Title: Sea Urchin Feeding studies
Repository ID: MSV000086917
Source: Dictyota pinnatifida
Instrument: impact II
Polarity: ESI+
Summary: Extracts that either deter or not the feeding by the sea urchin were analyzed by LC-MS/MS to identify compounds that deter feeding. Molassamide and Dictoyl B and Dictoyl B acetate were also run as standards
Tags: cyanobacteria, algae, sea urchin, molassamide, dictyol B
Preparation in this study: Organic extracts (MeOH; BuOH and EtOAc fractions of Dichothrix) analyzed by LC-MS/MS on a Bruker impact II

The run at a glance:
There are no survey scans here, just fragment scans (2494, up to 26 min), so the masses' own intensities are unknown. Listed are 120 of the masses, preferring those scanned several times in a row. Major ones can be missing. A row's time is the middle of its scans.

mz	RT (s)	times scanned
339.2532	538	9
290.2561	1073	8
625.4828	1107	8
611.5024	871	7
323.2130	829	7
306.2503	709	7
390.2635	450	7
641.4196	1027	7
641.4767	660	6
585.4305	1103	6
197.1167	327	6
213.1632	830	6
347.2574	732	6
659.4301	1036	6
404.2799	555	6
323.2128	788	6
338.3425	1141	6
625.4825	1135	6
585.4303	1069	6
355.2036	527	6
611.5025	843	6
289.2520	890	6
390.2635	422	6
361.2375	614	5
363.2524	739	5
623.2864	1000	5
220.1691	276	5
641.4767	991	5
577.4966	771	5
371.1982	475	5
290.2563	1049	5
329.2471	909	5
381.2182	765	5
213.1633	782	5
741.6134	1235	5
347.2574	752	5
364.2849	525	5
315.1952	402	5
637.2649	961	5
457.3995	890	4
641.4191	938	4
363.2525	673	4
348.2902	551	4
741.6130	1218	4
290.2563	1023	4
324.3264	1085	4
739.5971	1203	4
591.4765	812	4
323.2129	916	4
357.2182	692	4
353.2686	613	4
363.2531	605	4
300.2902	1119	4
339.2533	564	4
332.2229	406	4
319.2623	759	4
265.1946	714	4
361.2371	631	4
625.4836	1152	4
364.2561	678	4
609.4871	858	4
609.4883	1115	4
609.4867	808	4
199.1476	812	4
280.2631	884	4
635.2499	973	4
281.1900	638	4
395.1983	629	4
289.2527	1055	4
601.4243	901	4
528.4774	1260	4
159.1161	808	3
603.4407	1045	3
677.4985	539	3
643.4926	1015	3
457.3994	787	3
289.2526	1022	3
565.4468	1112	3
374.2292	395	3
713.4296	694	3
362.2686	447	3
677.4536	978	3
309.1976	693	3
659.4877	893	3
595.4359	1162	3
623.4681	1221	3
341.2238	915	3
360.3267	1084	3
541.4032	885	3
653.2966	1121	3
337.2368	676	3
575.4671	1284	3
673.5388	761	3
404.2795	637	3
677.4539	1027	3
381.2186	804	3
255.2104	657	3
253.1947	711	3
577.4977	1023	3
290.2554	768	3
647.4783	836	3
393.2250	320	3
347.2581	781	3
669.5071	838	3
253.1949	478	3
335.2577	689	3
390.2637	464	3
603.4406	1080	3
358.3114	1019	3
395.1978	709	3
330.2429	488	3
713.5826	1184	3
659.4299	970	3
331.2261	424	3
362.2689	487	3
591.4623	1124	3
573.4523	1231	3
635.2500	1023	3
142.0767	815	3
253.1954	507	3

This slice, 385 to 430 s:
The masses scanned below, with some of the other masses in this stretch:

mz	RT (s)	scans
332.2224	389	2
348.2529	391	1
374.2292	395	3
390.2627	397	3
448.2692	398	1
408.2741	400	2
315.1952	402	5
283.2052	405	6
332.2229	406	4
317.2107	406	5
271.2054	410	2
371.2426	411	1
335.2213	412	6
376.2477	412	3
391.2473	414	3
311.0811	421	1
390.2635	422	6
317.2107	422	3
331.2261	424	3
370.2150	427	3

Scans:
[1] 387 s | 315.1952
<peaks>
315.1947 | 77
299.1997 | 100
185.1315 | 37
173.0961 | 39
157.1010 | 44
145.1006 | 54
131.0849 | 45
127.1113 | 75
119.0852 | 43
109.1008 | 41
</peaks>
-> Composition C20H27O3+; not identified further.
Peak formulas, by exact mass:
  109.1008: C8H13+
  119.0852: C9H11+ (loss of C11H16O3)
  173.0961: C12H13O+ (loss of C8H14O2)
  315.1947: C20H27O3+ (precursor)

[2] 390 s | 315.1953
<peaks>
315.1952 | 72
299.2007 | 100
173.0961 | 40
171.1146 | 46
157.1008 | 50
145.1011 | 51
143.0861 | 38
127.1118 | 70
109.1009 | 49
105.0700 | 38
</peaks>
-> Composition C20H27O3+; not identified further.
Peak formulas, by exact mass:
  105.0700: C8H9+
  109.1009: C8H13+
  173.0961: C12H13O+ (loss of C8H14O2)
  315.1952: C20H27O3+ (precursor)

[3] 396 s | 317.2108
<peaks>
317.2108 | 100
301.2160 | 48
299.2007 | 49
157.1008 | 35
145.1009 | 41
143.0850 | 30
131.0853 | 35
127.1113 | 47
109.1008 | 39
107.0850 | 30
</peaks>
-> Composition C20H29O3+; not identified further.
Peak formulas, by exact mass:
  107.0850: C8H11+
  109.1008: C8H13+
  299.2007: C20H27O2+ (loss of H2O)
  317.2108: C20H29O3+ (precursor)

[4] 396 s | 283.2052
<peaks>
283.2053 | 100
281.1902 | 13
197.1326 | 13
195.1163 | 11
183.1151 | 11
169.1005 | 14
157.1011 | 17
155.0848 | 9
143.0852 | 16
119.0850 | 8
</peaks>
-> Composition C20H27O+; not identified further.
Peak formulas, by exact mass:
  119.0850: C9H11+ (loss of C11H16O)
  155.0848: C12H11+ (loss of C8H16O)
  195.1163: C15H15+ (loss of C5H12O)
  283.2053: C20H27O+ (precursor)

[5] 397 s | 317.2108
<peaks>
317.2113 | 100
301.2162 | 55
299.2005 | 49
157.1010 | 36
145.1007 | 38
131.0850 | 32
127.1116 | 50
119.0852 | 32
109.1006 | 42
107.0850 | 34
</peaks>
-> Composition C20H29O3+; not identified further.
Peak formulas, by exact mass:
  107.0850: C8H11+
  109.1006: C8H13+
  119.0852: C9H11+ (loss of C11H18O3)
  299.2005: C20H27O2+ (loss of H2O)
  317.2113: C20H29O3+ (precursor)

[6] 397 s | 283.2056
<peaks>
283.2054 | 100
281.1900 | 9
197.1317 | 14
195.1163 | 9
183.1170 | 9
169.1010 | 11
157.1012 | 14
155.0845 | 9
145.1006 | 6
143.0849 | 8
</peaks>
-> Composition C20H27O+; not identified further.
Peak formulas, by exact mass:
  155.0845: C12H11+ (loss of C8H16O)
  195.1163: C15H15+ (loss of C5H12O)
  283.2054: C20H27O+ (precursor)

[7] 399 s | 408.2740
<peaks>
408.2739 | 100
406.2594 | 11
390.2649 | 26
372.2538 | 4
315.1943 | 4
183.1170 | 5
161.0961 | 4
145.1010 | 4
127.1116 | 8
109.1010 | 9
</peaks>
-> C23H38NO5+; most likely C23H37NO5 as [M+H]+. No structure assigned.
Peak formulas, by exact mass:
  109.1010: C8H13+
  161.0961: C11H13O+
  315.1943: C20H27O3+
  372.2538: C23H34NO3+ (loss of 2 H2O)
  408.2739: C23H38NO5+ (precursor)
Chance of each structure for C23H37NO5 [M+H]+:
  29% Norerythrostachaldine, CNCCOC(=O)C=C1CCC2C(C(O)CC3C(C)(C=O)C(O)CCC23C)C1C
  10% CC1C(=CC(=O)N(C)CCO)CCC2C1C(O)C(=O)C1C(C)(C)C(O)CCC21C
  8% CC1C(=CC(=O)N(C)CCO)CCC2C1C(O)CC1C(C)(C=O)C(O)CCC21C
  6% CN(C)CCOC(=O)C=C1CCC2C(C(=O)CC3C(C)(C)C(O)CCC23C)C1O
  4% CNCC12CC(O)C34OC5(OC)CCC3(C)C(CC=C4C1(O)CCC2CCO)C5
  43% not listed

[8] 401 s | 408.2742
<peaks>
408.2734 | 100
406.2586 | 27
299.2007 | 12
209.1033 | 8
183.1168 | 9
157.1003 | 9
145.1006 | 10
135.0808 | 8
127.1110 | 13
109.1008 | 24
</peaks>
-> Tentative composition C23H38NO5+.
Peak formulas, by exact mass:
  109.1008: C8H13+
  135.0808: C9H11O+
  209.1033: C11H15NO3+•
  299.2007: C20H27O2+
  408.2734: C23H38NO5+ (precursor)

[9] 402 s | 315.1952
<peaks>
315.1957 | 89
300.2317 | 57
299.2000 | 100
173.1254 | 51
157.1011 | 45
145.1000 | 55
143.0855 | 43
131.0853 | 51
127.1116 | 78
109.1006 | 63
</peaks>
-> Composition C20H27O3+; not identified further.
Peak formulas, by exact mass:
  109.1006: C8H13+
  315.1957: C20H27O3+ (precursor)

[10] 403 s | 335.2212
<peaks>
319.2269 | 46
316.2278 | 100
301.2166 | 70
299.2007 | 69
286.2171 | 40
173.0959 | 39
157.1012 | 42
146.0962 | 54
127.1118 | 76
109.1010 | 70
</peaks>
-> C20H31O4+; most likely C20H30O4 as [M+H]+. No structure assigned.
Peak formulas, by exact mass:
  109.1010: C8H13+
  173.0959: C12H13O+ (loss of C8H18O3)
  299.2007: C20H27O2+ (loss of 2 H2O)

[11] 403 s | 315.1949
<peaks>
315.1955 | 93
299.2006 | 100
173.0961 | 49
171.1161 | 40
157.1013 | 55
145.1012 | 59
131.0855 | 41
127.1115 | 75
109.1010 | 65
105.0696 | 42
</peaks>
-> Composition C20H27O3+; not identified further.
Peak formulas, by exact mass:
  105.0696: C8H9+
  109.1010: C8H13+
  173.0961: C12H13O+ (loss of C8H14O2)
  315.1955: C20H27O3+ (precursor)

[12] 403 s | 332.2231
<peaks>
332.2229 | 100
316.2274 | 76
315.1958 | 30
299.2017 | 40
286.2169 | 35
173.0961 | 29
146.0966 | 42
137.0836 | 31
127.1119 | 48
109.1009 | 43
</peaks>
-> Tentative composition C20H30NO3+. Another ion of the same compound would help confirm this.
Peak formulas, by exact mass:
  109.1009: C8H13+
  173.0961: C12H13O+ (loss of C8H17NO2)
  286.2169: C19H28NO+ (loss of CH2O2)
  315.1958: C20H27O3+ (loss of NH3)
  332.2229: C20H30NO3+ (precursor)

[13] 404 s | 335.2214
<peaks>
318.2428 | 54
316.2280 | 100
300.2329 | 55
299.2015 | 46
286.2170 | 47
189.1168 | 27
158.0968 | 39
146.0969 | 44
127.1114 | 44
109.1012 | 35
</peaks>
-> Composition C20H31O4+; not identified further. Another ion of the same compound would help confirm this.

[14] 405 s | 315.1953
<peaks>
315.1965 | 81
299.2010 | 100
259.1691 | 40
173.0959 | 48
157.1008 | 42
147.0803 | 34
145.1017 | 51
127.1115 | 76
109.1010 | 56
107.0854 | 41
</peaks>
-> Composition C20H27O3+; not identified further.
Peak formulas, by exact mass:
  107.0854: C8H11+
  109.1010: C8H13+
  147.0803: C10H11O+ (loss of C10H16O2)
  173.0959: C12H13O+ (loss of C8H14O2)
  259.1691: C17H23O2+ (loss of C3H4O)
  315.1965: C20H27O3+ (precursor)

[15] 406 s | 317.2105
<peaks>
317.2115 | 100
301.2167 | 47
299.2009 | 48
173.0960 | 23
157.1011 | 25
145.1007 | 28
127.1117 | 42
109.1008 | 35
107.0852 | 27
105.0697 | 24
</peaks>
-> Composition C20H29O3+; not identified further.
Peak formulas, by exact mass:
  105.0697: C8H9+
  107.0852: C8H11+
  109.1008: C8H13+
  173.0960: C12H13O+ (loss of C8H16O2)
  299.2009: C20H27O2+ (loss of H2O)
  317.2115: C20H29O3+ (precursor)

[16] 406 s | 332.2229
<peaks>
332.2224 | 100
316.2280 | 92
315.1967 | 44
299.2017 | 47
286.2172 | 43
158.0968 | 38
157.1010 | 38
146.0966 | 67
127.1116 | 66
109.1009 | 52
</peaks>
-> Mass differences fit NH3 to 315.1967, CH2O2 to 286.2172. Low-mass fragments fit 146.0966 C10H12N+, 109.1009 C8H13+. No formula scored well. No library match.

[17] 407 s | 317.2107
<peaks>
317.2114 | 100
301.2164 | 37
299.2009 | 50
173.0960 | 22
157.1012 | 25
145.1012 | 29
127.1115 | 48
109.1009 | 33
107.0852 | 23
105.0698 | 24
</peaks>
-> Composition C20H29O3+; not identified further.
Peak formulas, by exact mass:
  105.0698: C8H9+
  107.0852: C8H11+
  109.1009: C8H13+
  173.0960: C12H13O+ (loss of C8H16O2)
  299.2009: C20H27O2+ (loss of H2O)
  317.2114: C20H29O3+ (precursor)

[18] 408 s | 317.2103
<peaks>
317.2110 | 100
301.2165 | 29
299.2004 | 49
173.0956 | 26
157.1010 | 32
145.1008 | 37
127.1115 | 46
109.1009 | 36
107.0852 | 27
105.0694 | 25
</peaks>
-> Composition C20H29O3+; not identified further.
Peak formulas, by exact mass:
  105.0694: C8H9+
  107.0852: C8H11+
  109.1009: C8H13+
  173.0956: C12H13O+ (loss of C8H16O2)
  299.2004: C20H27O2+ (loss of H2O)
  317.2110: C20H29O3+ (precursor)

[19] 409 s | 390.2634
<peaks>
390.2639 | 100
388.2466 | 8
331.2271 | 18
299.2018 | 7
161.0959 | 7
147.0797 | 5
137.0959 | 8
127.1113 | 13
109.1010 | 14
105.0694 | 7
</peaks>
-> Composition C23H36NO4+; not identified further.
Peak formulas, by exact mass:
  105.0694: C8H9+
  109.1010: C8H13+
  137.0959: C9H13O+
  147.0797: C10H11O+
  161.0959: C11H13O+
  331.2271: C21H31O3+ (loss of C2H5NO)
  390.2639: C23H36NO4+ (precursor)

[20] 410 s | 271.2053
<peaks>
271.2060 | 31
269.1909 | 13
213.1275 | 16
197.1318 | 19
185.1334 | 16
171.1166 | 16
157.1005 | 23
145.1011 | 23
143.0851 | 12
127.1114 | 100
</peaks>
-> Composition C19H27O+; not identified further.
Peak formulas, by exact mass:
  213.1275: C15H17O+ (loss of C4H10)
  271.2060: C19H27O+ (precursor)

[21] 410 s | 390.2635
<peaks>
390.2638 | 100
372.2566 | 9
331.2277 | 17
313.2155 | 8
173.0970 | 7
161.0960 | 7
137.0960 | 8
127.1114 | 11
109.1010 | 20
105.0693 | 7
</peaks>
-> Composition C23H36NO4+; not identified further.
Peak formulas, by exact mass:
  105.0693: C8H9+
  109.1010: C8H13+
  137.0960: C9H13O+
  161.0960: C11H13O+
  313.2155: C21H29O2+ (loss of C2H7NO2)
  390.2638: C23H36NO4+ (precursor)

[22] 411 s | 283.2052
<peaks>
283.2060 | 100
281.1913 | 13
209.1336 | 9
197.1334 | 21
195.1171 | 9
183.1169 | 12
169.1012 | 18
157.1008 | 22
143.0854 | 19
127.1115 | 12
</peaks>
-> Composition C20H27O+; not identified further.
Peak formulas, by exact mass:
  195.1171: C15H15+ (loss of C5H12O)
  283.2060: C20H27O+ (precursor)

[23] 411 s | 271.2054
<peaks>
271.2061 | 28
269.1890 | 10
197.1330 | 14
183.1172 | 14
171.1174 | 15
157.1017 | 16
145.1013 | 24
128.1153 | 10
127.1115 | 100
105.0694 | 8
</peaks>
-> Composition C19H27O+; not identified further.
Peak formulas, by exact mass:
  105.0694: C8H9+ (loss of C11H18O)
  271.2061: C19H27O+ (precursor)

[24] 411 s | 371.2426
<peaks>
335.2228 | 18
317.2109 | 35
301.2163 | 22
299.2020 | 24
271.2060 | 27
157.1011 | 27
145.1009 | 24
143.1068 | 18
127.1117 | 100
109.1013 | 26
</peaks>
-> Tentative composition C20H35O6+.
Peak formulas, by exact mass:
  109.1013: C8H13+
  143.1068: C8H15O2+
  271.2060: C19H27O+
  317.2109: C20H29O3+ (loss of 3 H2O)

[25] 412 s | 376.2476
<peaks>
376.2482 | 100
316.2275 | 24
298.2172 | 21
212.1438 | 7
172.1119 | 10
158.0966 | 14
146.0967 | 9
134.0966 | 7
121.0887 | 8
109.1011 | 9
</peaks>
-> Composition C22H34NO4+; not identified further.
Peak formulas, by exact mass:
  109.1011: C8H13+
  134.0966: C9H12N+
  146.0967: C10H12N+
  158.0966: C11H12N+
  172.1119: C12H14N+
  212.1438: C15H18N+ (loss of C7H16O4)
  298.2172: C20H28NO+ (loss of C2H6O3)
  316.2275: C20H30NO2+ (loss of C2H4O2)
  376.2482: C22H34NO4+ (precursor)

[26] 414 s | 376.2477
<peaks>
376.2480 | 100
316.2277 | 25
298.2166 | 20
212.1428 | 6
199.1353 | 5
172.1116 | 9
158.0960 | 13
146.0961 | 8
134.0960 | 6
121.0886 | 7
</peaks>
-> Composition C22H34NO4+; not identified further.
Peak formulas, by exact mass:
  134.0960: C9H12N+
  146.0961: C10H12N+
  158.0960: C11H12N+
  172.1116: C12H14N+
  212.1428: C15H18N+ (loss of C7H16O4)
  298.2166: C20H28NO+ (loss of C2H6O3)
  316.2277: C20H30NO2+ (loss of C2H4O2)
  376.2480: C22H34NO4+ (precursor)

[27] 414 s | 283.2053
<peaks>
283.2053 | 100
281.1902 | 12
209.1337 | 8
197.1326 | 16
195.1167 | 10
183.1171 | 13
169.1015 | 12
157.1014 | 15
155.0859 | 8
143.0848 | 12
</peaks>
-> Composition C20H27O+; not identified further.
Peak formulas, by exact mass:
  155.0859: C12H11+ (loss of C8H16O)
  195.1167: C15H15+ (loss of C5H12O)
  283.2053: C20H27O+ (precursor)

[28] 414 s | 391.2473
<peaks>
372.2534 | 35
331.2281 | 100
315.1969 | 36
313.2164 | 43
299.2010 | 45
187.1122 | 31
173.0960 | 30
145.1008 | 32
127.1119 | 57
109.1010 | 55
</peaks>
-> Composition C23H35O5+; not identified further.
Peak formulas, by exact mass:
  109.1010: C8H13+
  173.0960: C12H13O+
  187.1122: C13H15O+
  299.2010: C20H27O2+ (loss of C3H8O3)
  313.2164: C21H29O2+ (loss of C2H6O3)

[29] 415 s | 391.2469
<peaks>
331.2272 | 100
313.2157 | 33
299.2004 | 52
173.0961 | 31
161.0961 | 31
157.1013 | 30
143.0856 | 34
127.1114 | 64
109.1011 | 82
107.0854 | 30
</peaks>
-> Composition C23H35O5+; not identified further.
Peak formulas, by exact mass:
  107.0854: C8H11+
  109.1011: C8H13+
  161.0961: C11H13O+
  173.0961: C12H13O+
  299.2004: C20H27O2+ (loss of C3H8O3)
  313.2157: C21H29O2+ (loss of C2H6O3)
  331.2272: C21H31O3+ (loss of C2H4O2)

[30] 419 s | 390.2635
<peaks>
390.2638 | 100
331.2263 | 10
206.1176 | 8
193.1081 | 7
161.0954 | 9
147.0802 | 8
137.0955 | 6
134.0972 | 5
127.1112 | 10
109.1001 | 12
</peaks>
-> Composition C23H36NO4+; not identified further.
Peak formulas, by exact mass:
  109.1001: C8H13+
  137.0955: C9H13O+
  147.0802: C10H11O+
  161.0954: C11H13O+
  206.1176: C12H16NO2+ (loss of C11H20O2)
  331.2263: C21H31O3+ (loss of C2H5NO)
  390.2638: C23H36NO4+ (precursor)

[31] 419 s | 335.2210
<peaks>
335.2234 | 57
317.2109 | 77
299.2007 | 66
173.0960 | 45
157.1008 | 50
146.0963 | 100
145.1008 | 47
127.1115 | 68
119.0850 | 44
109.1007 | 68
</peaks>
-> Composition C20H31O4+; not identified further.
Peak formulas, by exact mass:
  109.1007: C8H13+
  119.0850: C9H11+
  173.0960: C12H13O+ (loss of C8H18O3)
  299.2007: C20H27O2+ (loss of 2 H2O)
  317.2109: C20H29O3+ (loss of H2O)
  335.2234: C20H31O4+ (precursor)

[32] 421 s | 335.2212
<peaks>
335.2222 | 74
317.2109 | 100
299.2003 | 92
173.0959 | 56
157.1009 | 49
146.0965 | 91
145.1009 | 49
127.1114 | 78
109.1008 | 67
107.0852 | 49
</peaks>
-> Composition C20H31O4+; not identified further.
Peak formulas, by exact mass:
  107.0852: C8H11+
  109.1008: C8H13+
  173.0959: C12H13O+ (loss of C8H18O3)
  299.2003: C20H27O2+ (loss of 2 H2O)
  317.2109: C20H29O3+ (loss of H2O)
  335.2222: C20H31O4+ (precursor)

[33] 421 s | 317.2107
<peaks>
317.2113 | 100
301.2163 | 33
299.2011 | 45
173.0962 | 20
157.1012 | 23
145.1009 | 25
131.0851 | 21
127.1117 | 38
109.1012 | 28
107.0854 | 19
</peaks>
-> Composition C20H29O3+; not identified further.
Peak formulas, by exact mass:
  107.0854: C8H11+
  109.1012: C8H13+
  173.0962: C12H13O+ (loss of C8H16O2)
  299.2011: C20H27O2+ (loss of H2O)
  317.2113: C20H29O3+ (precursor)

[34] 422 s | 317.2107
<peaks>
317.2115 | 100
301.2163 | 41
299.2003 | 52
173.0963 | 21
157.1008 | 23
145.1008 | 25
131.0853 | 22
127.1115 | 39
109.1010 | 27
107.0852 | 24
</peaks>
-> Composition C20H29O3+; not identified further.
Peak formulas, by exact mass:
  107.0852: C8H11+
  109.1010: C8H13+
  173.0963: C12H13O+ (loss of C8H16O2)
  299.2003: C20H27O2+ (loss of H2O)
  317.2115: C20H29O3+ (precursor)

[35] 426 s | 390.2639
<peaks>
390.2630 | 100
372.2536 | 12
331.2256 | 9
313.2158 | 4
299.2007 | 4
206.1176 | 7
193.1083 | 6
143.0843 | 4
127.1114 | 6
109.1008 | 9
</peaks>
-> Composition C23H36NO4+; not identified further.
Peak formulas, by exact mass:
  109.1008: C8H13+
  193.1083: C11H15NO2+•
  206.1176: C12H16NO2+ (loss of C11H20O2)
  299.2007: C20H27O2+ (loss of C3H9NO2)
  313.2158: C21H29O2+ (loss of C2H7NO2)
  331.2256: C21H31O3+ (loss of C2H5NO)
  372.2536: C23H34NO3+ (loss of H2O)
  390.2630: C23H36NO4+ (precursor)

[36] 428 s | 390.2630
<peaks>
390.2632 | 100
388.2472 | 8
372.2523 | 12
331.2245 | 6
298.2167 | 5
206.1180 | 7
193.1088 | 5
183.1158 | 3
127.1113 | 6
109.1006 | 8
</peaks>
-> C23H36NO4+; most likely C23H35NO4 as [M+H]+. No structure assigned.
Peak formulas, by exact mass:
  109.1006: C8H13+
  193.1088: C11H15NO2+•
  206.1180: C12H16NO2+ (loss of C11H20O2)
  298.2167: C20H28NO+ (loss of C3H8O3)
  331.2245: C21H31O3+ (loss of C2H5NO)
  372.2523: C23H34NO3+ (loss of H2O)
  390.2632: C23H36NO4+ (precursor)

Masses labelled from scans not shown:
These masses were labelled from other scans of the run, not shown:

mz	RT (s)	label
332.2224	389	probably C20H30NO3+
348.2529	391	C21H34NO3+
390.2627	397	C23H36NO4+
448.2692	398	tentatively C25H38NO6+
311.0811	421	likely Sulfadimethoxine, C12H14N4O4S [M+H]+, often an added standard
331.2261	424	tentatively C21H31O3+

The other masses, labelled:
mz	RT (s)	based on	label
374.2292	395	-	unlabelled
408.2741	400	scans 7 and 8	probably C23H37NO5 [M+H]+
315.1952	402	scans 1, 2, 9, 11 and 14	C20H27O3+
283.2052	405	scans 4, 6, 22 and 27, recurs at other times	C20H27O+ (perhaps background, or a peak's tail)
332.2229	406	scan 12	tentatively C20H30NO3+
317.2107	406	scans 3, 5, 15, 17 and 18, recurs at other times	C20H29O3+ (perhaps background, or a peak's tail)
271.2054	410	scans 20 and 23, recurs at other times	C19H27O+ (perhaps background, or a peak's tail)
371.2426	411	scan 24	tentatively C20H35O6+
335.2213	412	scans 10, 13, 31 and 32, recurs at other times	probably C20H30O4 [M+H]+ (perhaps background, or a peak's tail)
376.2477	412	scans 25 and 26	C22H34NO4+
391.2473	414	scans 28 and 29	C23H35O5+
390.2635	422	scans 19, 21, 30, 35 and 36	probably C23H35NO4 [M+H]+
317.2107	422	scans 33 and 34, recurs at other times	C20H29O3+ (perhaps background, or a peak's tail)
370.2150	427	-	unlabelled